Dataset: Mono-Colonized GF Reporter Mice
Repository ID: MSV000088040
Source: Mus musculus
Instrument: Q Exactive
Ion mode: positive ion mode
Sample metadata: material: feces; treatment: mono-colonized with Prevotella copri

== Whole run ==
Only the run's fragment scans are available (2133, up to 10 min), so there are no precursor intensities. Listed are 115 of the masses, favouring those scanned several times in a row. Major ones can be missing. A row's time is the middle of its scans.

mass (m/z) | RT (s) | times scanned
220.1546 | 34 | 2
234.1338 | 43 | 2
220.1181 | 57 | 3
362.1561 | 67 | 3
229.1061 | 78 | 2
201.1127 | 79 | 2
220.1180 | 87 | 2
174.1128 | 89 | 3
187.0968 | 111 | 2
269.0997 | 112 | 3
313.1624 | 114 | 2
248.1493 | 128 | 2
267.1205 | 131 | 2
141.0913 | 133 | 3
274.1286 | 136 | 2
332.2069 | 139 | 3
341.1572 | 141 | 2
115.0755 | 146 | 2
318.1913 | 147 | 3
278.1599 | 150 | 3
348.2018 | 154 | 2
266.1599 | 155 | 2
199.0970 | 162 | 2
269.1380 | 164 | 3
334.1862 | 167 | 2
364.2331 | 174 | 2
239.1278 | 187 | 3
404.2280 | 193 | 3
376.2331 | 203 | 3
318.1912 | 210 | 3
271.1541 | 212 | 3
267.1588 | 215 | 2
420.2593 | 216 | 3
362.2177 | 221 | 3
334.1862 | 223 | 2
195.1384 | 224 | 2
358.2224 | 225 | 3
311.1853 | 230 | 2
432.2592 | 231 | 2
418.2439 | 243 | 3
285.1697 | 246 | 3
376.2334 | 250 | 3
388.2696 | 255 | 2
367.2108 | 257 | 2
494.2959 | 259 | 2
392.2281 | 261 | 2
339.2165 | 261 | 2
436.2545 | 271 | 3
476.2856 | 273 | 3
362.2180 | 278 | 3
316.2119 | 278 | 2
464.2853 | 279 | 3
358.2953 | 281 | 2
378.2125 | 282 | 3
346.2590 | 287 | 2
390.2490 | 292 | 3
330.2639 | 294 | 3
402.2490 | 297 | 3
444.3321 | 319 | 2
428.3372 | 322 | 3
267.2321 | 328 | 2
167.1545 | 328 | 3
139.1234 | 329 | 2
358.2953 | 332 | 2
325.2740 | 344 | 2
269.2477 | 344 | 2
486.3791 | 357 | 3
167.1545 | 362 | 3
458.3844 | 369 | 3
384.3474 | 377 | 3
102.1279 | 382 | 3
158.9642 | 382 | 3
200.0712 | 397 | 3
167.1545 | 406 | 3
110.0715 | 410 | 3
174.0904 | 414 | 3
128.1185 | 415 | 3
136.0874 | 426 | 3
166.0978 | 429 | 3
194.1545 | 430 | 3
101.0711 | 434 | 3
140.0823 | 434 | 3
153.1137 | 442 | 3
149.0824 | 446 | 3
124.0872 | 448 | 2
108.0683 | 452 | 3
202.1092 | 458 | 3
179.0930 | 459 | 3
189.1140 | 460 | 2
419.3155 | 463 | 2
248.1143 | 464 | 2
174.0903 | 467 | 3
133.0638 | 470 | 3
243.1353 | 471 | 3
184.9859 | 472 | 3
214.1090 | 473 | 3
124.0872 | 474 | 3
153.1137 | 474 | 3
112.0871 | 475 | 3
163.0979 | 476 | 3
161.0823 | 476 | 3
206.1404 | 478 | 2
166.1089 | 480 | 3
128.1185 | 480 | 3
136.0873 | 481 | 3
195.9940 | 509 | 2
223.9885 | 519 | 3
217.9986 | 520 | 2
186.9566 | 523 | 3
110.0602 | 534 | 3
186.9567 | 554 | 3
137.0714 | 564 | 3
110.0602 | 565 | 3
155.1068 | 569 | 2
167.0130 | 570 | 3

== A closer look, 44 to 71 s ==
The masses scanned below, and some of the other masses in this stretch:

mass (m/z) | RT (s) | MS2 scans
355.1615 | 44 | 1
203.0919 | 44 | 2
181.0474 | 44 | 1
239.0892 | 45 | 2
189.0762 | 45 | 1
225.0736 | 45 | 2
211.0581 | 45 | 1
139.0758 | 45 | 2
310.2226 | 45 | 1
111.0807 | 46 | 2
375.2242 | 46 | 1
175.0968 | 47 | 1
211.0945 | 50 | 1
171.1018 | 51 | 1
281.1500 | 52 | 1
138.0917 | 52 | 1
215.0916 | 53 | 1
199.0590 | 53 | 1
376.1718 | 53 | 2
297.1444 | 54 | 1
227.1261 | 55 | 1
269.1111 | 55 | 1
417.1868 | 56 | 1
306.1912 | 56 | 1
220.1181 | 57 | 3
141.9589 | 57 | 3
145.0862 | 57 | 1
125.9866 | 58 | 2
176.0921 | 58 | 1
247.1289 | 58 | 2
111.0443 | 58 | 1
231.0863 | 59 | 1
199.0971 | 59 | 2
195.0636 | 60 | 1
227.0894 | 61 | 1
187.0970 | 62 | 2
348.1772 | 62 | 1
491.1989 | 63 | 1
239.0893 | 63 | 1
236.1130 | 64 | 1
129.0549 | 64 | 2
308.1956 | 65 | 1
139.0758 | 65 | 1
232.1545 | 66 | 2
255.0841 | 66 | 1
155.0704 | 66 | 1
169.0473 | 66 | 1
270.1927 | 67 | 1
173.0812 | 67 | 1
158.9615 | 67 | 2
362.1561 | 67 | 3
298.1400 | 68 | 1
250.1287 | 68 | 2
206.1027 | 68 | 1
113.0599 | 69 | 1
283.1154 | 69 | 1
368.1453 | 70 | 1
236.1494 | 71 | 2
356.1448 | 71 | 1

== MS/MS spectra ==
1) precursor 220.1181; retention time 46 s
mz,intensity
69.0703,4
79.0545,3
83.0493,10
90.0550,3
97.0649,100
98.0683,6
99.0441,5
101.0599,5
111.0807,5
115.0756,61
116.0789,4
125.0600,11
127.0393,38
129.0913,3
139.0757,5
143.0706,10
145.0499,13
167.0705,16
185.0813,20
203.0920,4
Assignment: Likely formula C9H14O5 ([M+NH4]+, ion C9H18NO5+).
Fragment ions: m/z 69.0703 C5H9+; m/z 83.0493 C5H7O+; m/z 97.0649 C6H9O+; m/z 99.0441 C5H7O2+; m/z 101.0599 C5H9O2+; m/z 111.0807 C7H11O+; m/z 115.0756 C6H11O2+; m/z 125.0600 C7H9O2+; m/z 127.0393 C6H7O3+; m/z 139.0757 C8H11O2+; m/z 143.0706 C7H11O3+ (loss of C2H7NO2); m/z 145.0499 C6H9O4+ (loss of C3H9NO); m/z 167.0705 C9H11O3+ (loss of 2 H2O + NH3); m/z 185.0813 C9H13O4+ (loss of H2O + NH3); m/z 203.0920 C9H15O5+ (loss of NH3)

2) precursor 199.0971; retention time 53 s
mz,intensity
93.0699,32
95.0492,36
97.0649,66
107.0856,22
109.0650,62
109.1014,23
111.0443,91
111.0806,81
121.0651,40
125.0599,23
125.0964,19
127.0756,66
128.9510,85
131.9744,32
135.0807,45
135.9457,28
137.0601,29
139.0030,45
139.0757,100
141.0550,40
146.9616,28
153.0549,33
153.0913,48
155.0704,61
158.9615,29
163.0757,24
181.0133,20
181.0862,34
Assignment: Composition C10H15O4+; not identified further.
Fragment ions: m/z 93.0699 C7H9+; m/z 95.0492 C6H7O+; m/z 97.0649 C6H9O+; m/z 107.0856 C8H11+ (loss of C2H4O4); m/z 109.0650 C7H9O+ (loss of C3H6O3); m/z 109.1014 C8H13+ (loss of C2H2O4); m/z 111.0443 C6H7O2+ (loss of C4H8O2); m/z 111.0806 C7H11O+ (loss of C3H4O3); m/z 121.0651 C8H9O+ (loss of C2H6O3); m/z 125.0599 C7H9O2+ (loss of C3H6O2); m/z 125.0964 C8H13O+ (loss of C2H2O3); m/z 127.0756 C7H11O2+ (loss of C3H4O2); m/z 135.0807 C9H11O+ (loss of CH2O2 + H2O); m/z 137.0601 C8H9O2+ (loss of C2H6O2); m/z 139.0757 C8H11O2+ (loss of C2H4O2); m/z 141.0550 C7H9O3+ (loss of C3H6O); m/z 153.0549 C8H9O3+ (loss of C2H6O); m/z 153.0913 C9H13O2+ (loss of CH2O2); m/z 155.0704 C8H11O3+ (loss of C2H4O); m/z 163.0757 C10H11O2+ (loss of 2 H2O); m/z 181.0862 C10H13O3+ (loss of H2O)

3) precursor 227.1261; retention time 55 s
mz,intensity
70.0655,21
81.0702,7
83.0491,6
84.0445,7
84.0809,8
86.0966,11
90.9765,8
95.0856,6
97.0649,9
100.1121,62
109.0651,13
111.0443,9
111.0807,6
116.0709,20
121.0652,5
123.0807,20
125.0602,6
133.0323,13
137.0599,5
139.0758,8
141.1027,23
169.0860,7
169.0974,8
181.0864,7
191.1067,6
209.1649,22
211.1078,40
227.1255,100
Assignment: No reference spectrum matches. Formula: undetermined. Low-mass fragments fit 111.0807 C7H11O+, 111.0443 C6H7O2+, 97.0649 C6H9O+, 95.0856 C7H11+, 86.0966 C5H12N+, 84.0809 C5H10N+, 81.0702 C6H9+, 70.0655 C4H8N+.

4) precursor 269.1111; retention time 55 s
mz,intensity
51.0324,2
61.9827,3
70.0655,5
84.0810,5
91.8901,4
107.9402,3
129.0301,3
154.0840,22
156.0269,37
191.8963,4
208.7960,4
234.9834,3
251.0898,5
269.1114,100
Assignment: Ion formula probably C10H18N2NaO5+.
Chance of each structure for C10H18N2O5 [M+Na]+: aspartylleucine, CC(C)CC(NC(=O)C(N)CC(=O)O)C(=O)O: 0.14; Leu-Asp, CC(C)CC(N)C(=O)NC(CC(=O)O)C(=O)O: 0.05; not listed: 0.81
Fragment ions: m/z 70.0655 C4H8N+; m/z 84.0810 C5H10N+; m/z 129.0301 C4H5N2O3+; m/z 154.0840 C6H13NNaO2+; m/z 156.0269 C4H7NNaO4+; m/z 269.1114 C10H18N2NaO5+ (precursor)

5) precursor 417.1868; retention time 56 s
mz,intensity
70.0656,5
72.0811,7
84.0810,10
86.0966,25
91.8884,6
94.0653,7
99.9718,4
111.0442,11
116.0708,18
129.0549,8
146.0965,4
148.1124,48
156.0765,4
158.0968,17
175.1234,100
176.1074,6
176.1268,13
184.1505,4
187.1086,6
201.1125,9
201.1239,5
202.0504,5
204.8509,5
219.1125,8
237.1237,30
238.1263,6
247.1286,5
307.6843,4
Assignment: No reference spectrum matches. Formula candidates: C18H29N2O9+ 0.43. Losses from the precursor: C6H12O6 to 237.1237. Low-mass fragments fit 158.0968 C11H12N+, 148.1124 C10H14N+, 129.0549 C6H9O3+, 116.0708 C5H10NO2+, 111.0442 C6H7O2+, 94.0653 C6H8N+, 86.0966 C5H12N+, 84.0810 C5H10N+, 72.0811 C4H10N+, 70.0656 C4H8N+.

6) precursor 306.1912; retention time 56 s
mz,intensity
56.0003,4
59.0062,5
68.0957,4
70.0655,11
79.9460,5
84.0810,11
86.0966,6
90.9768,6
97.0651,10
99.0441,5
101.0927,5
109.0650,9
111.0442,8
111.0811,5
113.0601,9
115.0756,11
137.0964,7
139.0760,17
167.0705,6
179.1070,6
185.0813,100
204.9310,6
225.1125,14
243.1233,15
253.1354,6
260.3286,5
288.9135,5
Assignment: Ion formula probably C14H28NO6+. This scan alone may not settle the call. Much of the strong signal is not assigned to this ion.

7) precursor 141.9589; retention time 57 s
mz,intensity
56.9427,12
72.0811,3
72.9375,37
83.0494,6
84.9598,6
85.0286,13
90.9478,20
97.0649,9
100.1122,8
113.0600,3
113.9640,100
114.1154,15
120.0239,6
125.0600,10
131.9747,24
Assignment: Likely inorganic or metal-containing ion.

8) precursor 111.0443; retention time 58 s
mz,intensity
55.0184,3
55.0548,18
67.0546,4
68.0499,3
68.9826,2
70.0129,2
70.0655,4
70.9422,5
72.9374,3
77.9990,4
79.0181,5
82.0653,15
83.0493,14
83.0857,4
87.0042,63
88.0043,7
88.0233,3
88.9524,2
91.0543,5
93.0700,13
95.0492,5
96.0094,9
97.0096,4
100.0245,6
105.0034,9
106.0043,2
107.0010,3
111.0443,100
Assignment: Likely formula C6H6O2 ([M+H]+, ion C6H7O2+).

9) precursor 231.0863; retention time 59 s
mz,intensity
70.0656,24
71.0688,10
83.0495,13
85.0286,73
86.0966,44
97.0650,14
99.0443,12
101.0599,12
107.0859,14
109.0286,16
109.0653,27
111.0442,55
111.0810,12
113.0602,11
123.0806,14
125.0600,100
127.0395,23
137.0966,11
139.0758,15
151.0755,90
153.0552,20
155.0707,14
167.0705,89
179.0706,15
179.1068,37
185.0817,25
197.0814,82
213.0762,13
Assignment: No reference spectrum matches. Formula: undetermined. Losses from the precursor: H2O to 213.0762, CH2O2 to 185.0817, CH2O2 + H2O to 167.0705, C6H10O4 to 85.0286. Low-mass fragments fit 155.0707 C8H11O3+, 153.0552 C8H9O3+, 127.0395 C6H7O3+, 125.0600 C7H9O2+, 113.0602 C6H9O2+, 111.0810 C7H11O+, 111.0442 C6H7O2+, 109.0653 C7H9O+, 109.0286 C6H5O2+, 101.0599 C5H9O2+, 99.0443 C5H7O2+, 97.0650 C6H9O+, 85.0286 C4H5O2+, 83.0495 C5H7O+, 70.0656 C4H8N+.

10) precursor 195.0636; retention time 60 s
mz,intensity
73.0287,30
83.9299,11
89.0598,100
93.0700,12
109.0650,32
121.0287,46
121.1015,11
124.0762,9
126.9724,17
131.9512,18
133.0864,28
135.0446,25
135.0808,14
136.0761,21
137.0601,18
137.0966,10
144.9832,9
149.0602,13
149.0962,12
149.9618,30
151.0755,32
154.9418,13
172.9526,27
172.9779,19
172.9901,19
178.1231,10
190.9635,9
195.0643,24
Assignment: Ion formula probably C8H12NaO4+. This ion alone may not settle the call.

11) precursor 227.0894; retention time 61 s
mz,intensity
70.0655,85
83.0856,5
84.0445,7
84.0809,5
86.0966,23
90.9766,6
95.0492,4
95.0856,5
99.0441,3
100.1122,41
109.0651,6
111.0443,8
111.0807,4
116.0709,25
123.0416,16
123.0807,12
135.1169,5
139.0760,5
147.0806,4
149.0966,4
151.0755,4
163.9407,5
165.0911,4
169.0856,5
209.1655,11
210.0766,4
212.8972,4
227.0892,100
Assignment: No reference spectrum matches. Formula: undetermined. Low-mass fragments fit 116.0709 C5H10NO2+, 95.0856 C7H11+, 84.0809 C5H10N+, 84.0445 C4H6NO+, 83.0856 C6H11+, 70.0655 C4H8N+.

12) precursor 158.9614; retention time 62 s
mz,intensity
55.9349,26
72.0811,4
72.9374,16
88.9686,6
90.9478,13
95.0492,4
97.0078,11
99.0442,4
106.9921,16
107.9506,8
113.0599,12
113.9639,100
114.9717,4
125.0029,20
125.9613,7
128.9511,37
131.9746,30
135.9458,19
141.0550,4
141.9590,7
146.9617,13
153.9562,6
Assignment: Likely salt cluster ion.

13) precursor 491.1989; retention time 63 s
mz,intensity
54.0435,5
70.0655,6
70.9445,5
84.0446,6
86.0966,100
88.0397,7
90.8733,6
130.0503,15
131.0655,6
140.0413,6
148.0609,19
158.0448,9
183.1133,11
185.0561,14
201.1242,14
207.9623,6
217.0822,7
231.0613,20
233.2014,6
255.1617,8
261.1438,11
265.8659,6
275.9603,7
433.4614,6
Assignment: Likely formula C19H30N4O11 ([M+H]+, ion C19H31N4O11+). This scan alone may not settle the call.
Fragment ions: m/z 70.0655 C4H8N+; m/z 84.0446 C4H6NO+; m/z 86.0966 C5H12N+; m/z 88.0397 C3H6NO2+; m/z 130.0503 C5H8NO3+; m/z 148.0609 C5H10NO4+; m/z 158.0448 C6H8NO4+; m/z 183.1133 C9H15N2O2+; m/z 185.0561 C7H9N2O4+; m/z 201.1242 C9H17N2O3+; m/z 217.0822 C8H13N2O5+; m/z 231.0613 C8H11N2O6+; m/z 233.2014 C15H25N2+; m/z 255.1617 C15H19N4+; m/z 261.1438 C11H21N2O5+

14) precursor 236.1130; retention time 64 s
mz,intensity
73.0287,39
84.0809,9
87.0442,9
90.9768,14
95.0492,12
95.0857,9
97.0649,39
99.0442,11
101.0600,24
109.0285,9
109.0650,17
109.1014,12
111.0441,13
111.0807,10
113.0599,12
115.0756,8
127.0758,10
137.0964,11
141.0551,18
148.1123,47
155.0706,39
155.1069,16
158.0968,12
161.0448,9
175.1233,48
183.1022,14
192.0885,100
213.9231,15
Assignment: Composition C9H18NO6+; not identified further. This scan alone may not settle the call.

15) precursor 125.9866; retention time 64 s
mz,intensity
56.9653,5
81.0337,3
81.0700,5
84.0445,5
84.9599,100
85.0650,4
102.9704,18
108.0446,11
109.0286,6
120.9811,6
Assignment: Reads as calcium adduct ion (CaC3H4NO2+).

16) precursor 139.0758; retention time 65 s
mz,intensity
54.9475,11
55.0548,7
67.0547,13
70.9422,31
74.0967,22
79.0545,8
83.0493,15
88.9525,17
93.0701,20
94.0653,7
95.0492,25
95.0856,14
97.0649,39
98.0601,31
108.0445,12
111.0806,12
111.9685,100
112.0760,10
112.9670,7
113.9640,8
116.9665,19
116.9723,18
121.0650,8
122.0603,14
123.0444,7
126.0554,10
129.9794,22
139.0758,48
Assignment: Composition C8H11O2+; not identified further. This scan alone may not settle the call.

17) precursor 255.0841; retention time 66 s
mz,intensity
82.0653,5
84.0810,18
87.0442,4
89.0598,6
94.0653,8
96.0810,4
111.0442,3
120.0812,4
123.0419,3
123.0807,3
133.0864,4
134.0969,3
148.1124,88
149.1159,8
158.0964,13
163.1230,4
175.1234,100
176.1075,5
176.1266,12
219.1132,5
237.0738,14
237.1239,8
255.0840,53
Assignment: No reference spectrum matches. Formula: undetermined. Losses from the precursor: H2O to 237.0738. Low-mass fragments fit 94.0653 C6H8N+, 89.0598 C4H9O2+, 84.0810 C5H10N+.

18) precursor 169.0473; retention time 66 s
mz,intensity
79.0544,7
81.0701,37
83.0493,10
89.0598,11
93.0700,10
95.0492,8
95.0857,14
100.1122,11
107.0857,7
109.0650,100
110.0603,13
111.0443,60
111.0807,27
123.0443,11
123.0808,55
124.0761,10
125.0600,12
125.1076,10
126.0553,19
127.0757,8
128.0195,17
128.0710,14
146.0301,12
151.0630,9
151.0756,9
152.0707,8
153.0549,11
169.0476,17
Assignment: Ion formula probably C6H10NaO4+. The call may need more than this one scan.

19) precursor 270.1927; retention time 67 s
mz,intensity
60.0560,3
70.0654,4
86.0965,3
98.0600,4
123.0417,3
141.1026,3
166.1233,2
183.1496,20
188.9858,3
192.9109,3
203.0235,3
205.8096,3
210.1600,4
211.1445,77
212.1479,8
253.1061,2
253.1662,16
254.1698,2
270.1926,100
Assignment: Tentatively cyclo(L-Leu-Arg), CC(C)CC1NC(=O)C(CCCNC(=N)N)NC1=O or a related isomer (C12H23N5O2, [M+H]+).
Chance of each structure for C12H23N5O2 [M+H]+: cyclo(L-Leu-Arg), CC(C)CC1NC(=O)C(CCCNC(=N)N)NC1=O: 0.36; CCC(C)C1NC(=O)C(CCCNC(=N)N)NC1=O (in silico): 0.08; not listed: 0.56
Fragment ions: m/z 70.0654 C4H8N+; m/z 86.0965 C5H12N+; m/z 98.0600 C5H8NO+; m/z 183.1496 C10H19N2O+ (loss of C2H5N3O); m/z 210.1600 C11H20N3O+ (loss of CH4N2O); m/z 211.1445 C11H19N2O2+ (loss of CH5N3); m/z 253.1662 C12H21N4O2+ (loss of NH3); m/z 270.1926 C12H24N5O2+ (precursor)

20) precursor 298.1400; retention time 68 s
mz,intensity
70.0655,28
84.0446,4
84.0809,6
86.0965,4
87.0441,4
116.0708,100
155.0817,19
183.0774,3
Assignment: Likely formula C13H19N3O5 ([M+H]+, ion C13H20N3O5+).
Chance of each structure for C13H19N3O5 [M+H]+: CC(NC(=O)C1CCC(=O)N1)C(=O)N1CCCC1C(=O)O (in silico): 0.22; not listed: 0.78
Fragment ions: m/z 70.0655 C4H8N+; m/z 84.0446 C4H6NO+; m/z 84.0809 C5H10N+; m/z 116.0708 C5H10NO2+; m/z 155.0817 C7H11N2O2+

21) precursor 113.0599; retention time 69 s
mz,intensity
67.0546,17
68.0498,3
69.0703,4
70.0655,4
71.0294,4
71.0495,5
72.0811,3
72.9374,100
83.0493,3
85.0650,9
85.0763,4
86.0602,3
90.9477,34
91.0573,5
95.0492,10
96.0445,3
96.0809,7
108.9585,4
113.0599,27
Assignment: Likely formula C6H8O2 ([M+H]+, ion C6H9O2+). Much of the strong signal is not assigned to this ion.

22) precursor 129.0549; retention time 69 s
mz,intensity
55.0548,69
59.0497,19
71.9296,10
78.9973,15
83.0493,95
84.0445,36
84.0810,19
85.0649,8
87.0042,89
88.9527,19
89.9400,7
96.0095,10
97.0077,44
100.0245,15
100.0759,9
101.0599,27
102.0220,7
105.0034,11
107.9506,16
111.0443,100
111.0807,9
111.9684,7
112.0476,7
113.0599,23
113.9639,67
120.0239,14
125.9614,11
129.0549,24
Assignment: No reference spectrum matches. Formula: undetermined. Losses from the precursor: H2O to 111.0443, CO to 101.0599, CH2O2 to 83.0493, C2H2O3 to 55.0548. Low-mass fragments fit 113.0599 C6H9O2+, 111.0443 C6H7O2+, 101.0599 C5H9O2+, 85.0649 C5H9O+, 84.0445 C4H6NO+, 83.0493 C5H7O+, 59.0497 C3H7O+, 55.0548 C4H7+.

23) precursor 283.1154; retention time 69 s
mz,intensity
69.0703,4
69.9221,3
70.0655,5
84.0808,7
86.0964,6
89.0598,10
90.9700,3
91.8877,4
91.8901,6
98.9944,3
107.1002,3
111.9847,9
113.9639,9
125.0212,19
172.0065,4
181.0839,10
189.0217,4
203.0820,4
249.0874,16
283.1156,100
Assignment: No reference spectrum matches. Formula: undetermined. Low-mass fragments fit 89.0598 C4H9O2+, 86.0964 C5H12N+, 84.0808 C5H10N+, 70.0655 C4H8N+, 69.0703 C5H9+.

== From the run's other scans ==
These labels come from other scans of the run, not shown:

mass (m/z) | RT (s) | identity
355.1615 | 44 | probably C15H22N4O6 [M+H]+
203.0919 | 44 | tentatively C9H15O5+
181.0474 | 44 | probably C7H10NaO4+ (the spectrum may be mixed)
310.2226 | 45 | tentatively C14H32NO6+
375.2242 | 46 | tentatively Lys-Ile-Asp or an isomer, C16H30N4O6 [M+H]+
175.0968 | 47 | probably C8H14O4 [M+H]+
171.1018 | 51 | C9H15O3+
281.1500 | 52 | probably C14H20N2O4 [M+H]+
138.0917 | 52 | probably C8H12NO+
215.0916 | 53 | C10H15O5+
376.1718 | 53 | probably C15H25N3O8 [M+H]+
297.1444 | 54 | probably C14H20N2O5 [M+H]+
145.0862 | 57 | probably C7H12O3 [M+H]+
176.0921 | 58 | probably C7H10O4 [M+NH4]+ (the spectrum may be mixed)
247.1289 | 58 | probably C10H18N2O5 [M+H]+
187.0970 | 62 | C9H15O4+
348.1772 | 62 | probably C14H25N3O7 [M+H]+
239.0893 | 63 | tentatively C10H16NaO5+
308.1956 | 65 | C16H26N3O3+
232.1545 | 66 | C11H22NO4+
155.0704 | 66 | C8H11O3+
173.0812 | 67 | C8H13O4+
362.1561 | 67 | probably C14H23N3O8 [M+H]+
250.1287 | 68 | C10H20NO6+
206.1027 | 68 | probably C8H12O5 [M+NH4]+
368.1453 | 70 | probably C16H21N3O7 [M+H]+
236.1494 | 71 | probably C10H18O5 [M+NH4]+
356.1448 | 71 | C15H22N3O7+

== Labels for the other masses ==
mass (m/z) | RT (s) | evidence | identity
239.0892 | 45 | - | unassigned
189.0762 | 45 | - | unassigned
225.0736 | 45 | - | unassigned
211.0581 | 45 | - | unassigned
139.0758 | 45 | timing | probably [M+H-2H2O]+ of the molecule that gives 175.0968 (C8H14O4)
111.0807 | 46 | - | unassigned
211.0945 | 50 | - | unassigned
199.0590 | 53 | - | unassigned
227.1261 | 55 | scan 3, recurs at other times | unassigned (perhaps background, or a peak's tail)
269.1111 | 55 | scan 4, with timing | probably [M+Na]+ of the molecule that gives 247.1289 (C10H18N2O5)
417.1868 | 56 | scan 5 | unassigned
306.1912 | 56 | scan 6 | tentatively C14H28NO6+ (the spectrum may be mixed)
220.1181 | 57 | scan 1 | probably C9H14O5 [M+NH4]+
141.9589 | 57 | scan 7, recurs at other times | probably an inorganic or metal-containing ion (perhaps background, or a peak's tail)
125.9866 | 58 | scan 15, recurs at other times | probably a calcium adduct ion (perhaps background, or a peak's tail)
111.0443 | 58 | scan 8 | probably C6H6O2 [M+H]+
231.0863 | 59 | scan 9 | unassigned
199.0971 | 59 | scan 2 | C10H15O4+
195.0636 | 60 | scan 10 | tentatively C8H12NaO4+
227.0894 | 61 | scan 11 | unassigned
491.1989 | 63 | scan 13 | probably C19H30N4O11 [M+H]+
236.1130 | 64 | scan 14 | probably C9H18NO6+
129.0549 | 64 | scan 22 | unassigned
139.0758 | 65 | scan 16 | probably C8H11O2+
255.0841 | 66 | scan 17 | unassigned
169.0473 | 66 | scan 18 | tentatively C6H10NaO4+
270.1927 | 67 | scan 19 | tentatively cyclo(L-Leu-Arg) or an isomer, C12H23N5O2 [M+H]+
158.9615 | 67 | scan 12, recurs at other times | probably a salt cluster ion (perhaps background, or a peak's tail)
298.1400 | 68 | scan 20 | probably C13H19N3O5 [M+H]+
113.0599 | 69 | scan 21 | probably C6H8O2 [M+H]+ (the spectrum may be mixed)
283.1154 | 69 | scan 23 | unassigned

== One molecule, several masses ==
- At 47 s, 2 masses probably come from one molecule, C8H14O4: 175.0968 [M+H]+ and 139.0758 [M+H-2H2O]+.
- At 58 s, 2 masses probably come from one molecule, C10H18N2O5: 247.1289 [M+H]+ and 269.1111 [M+Na]+.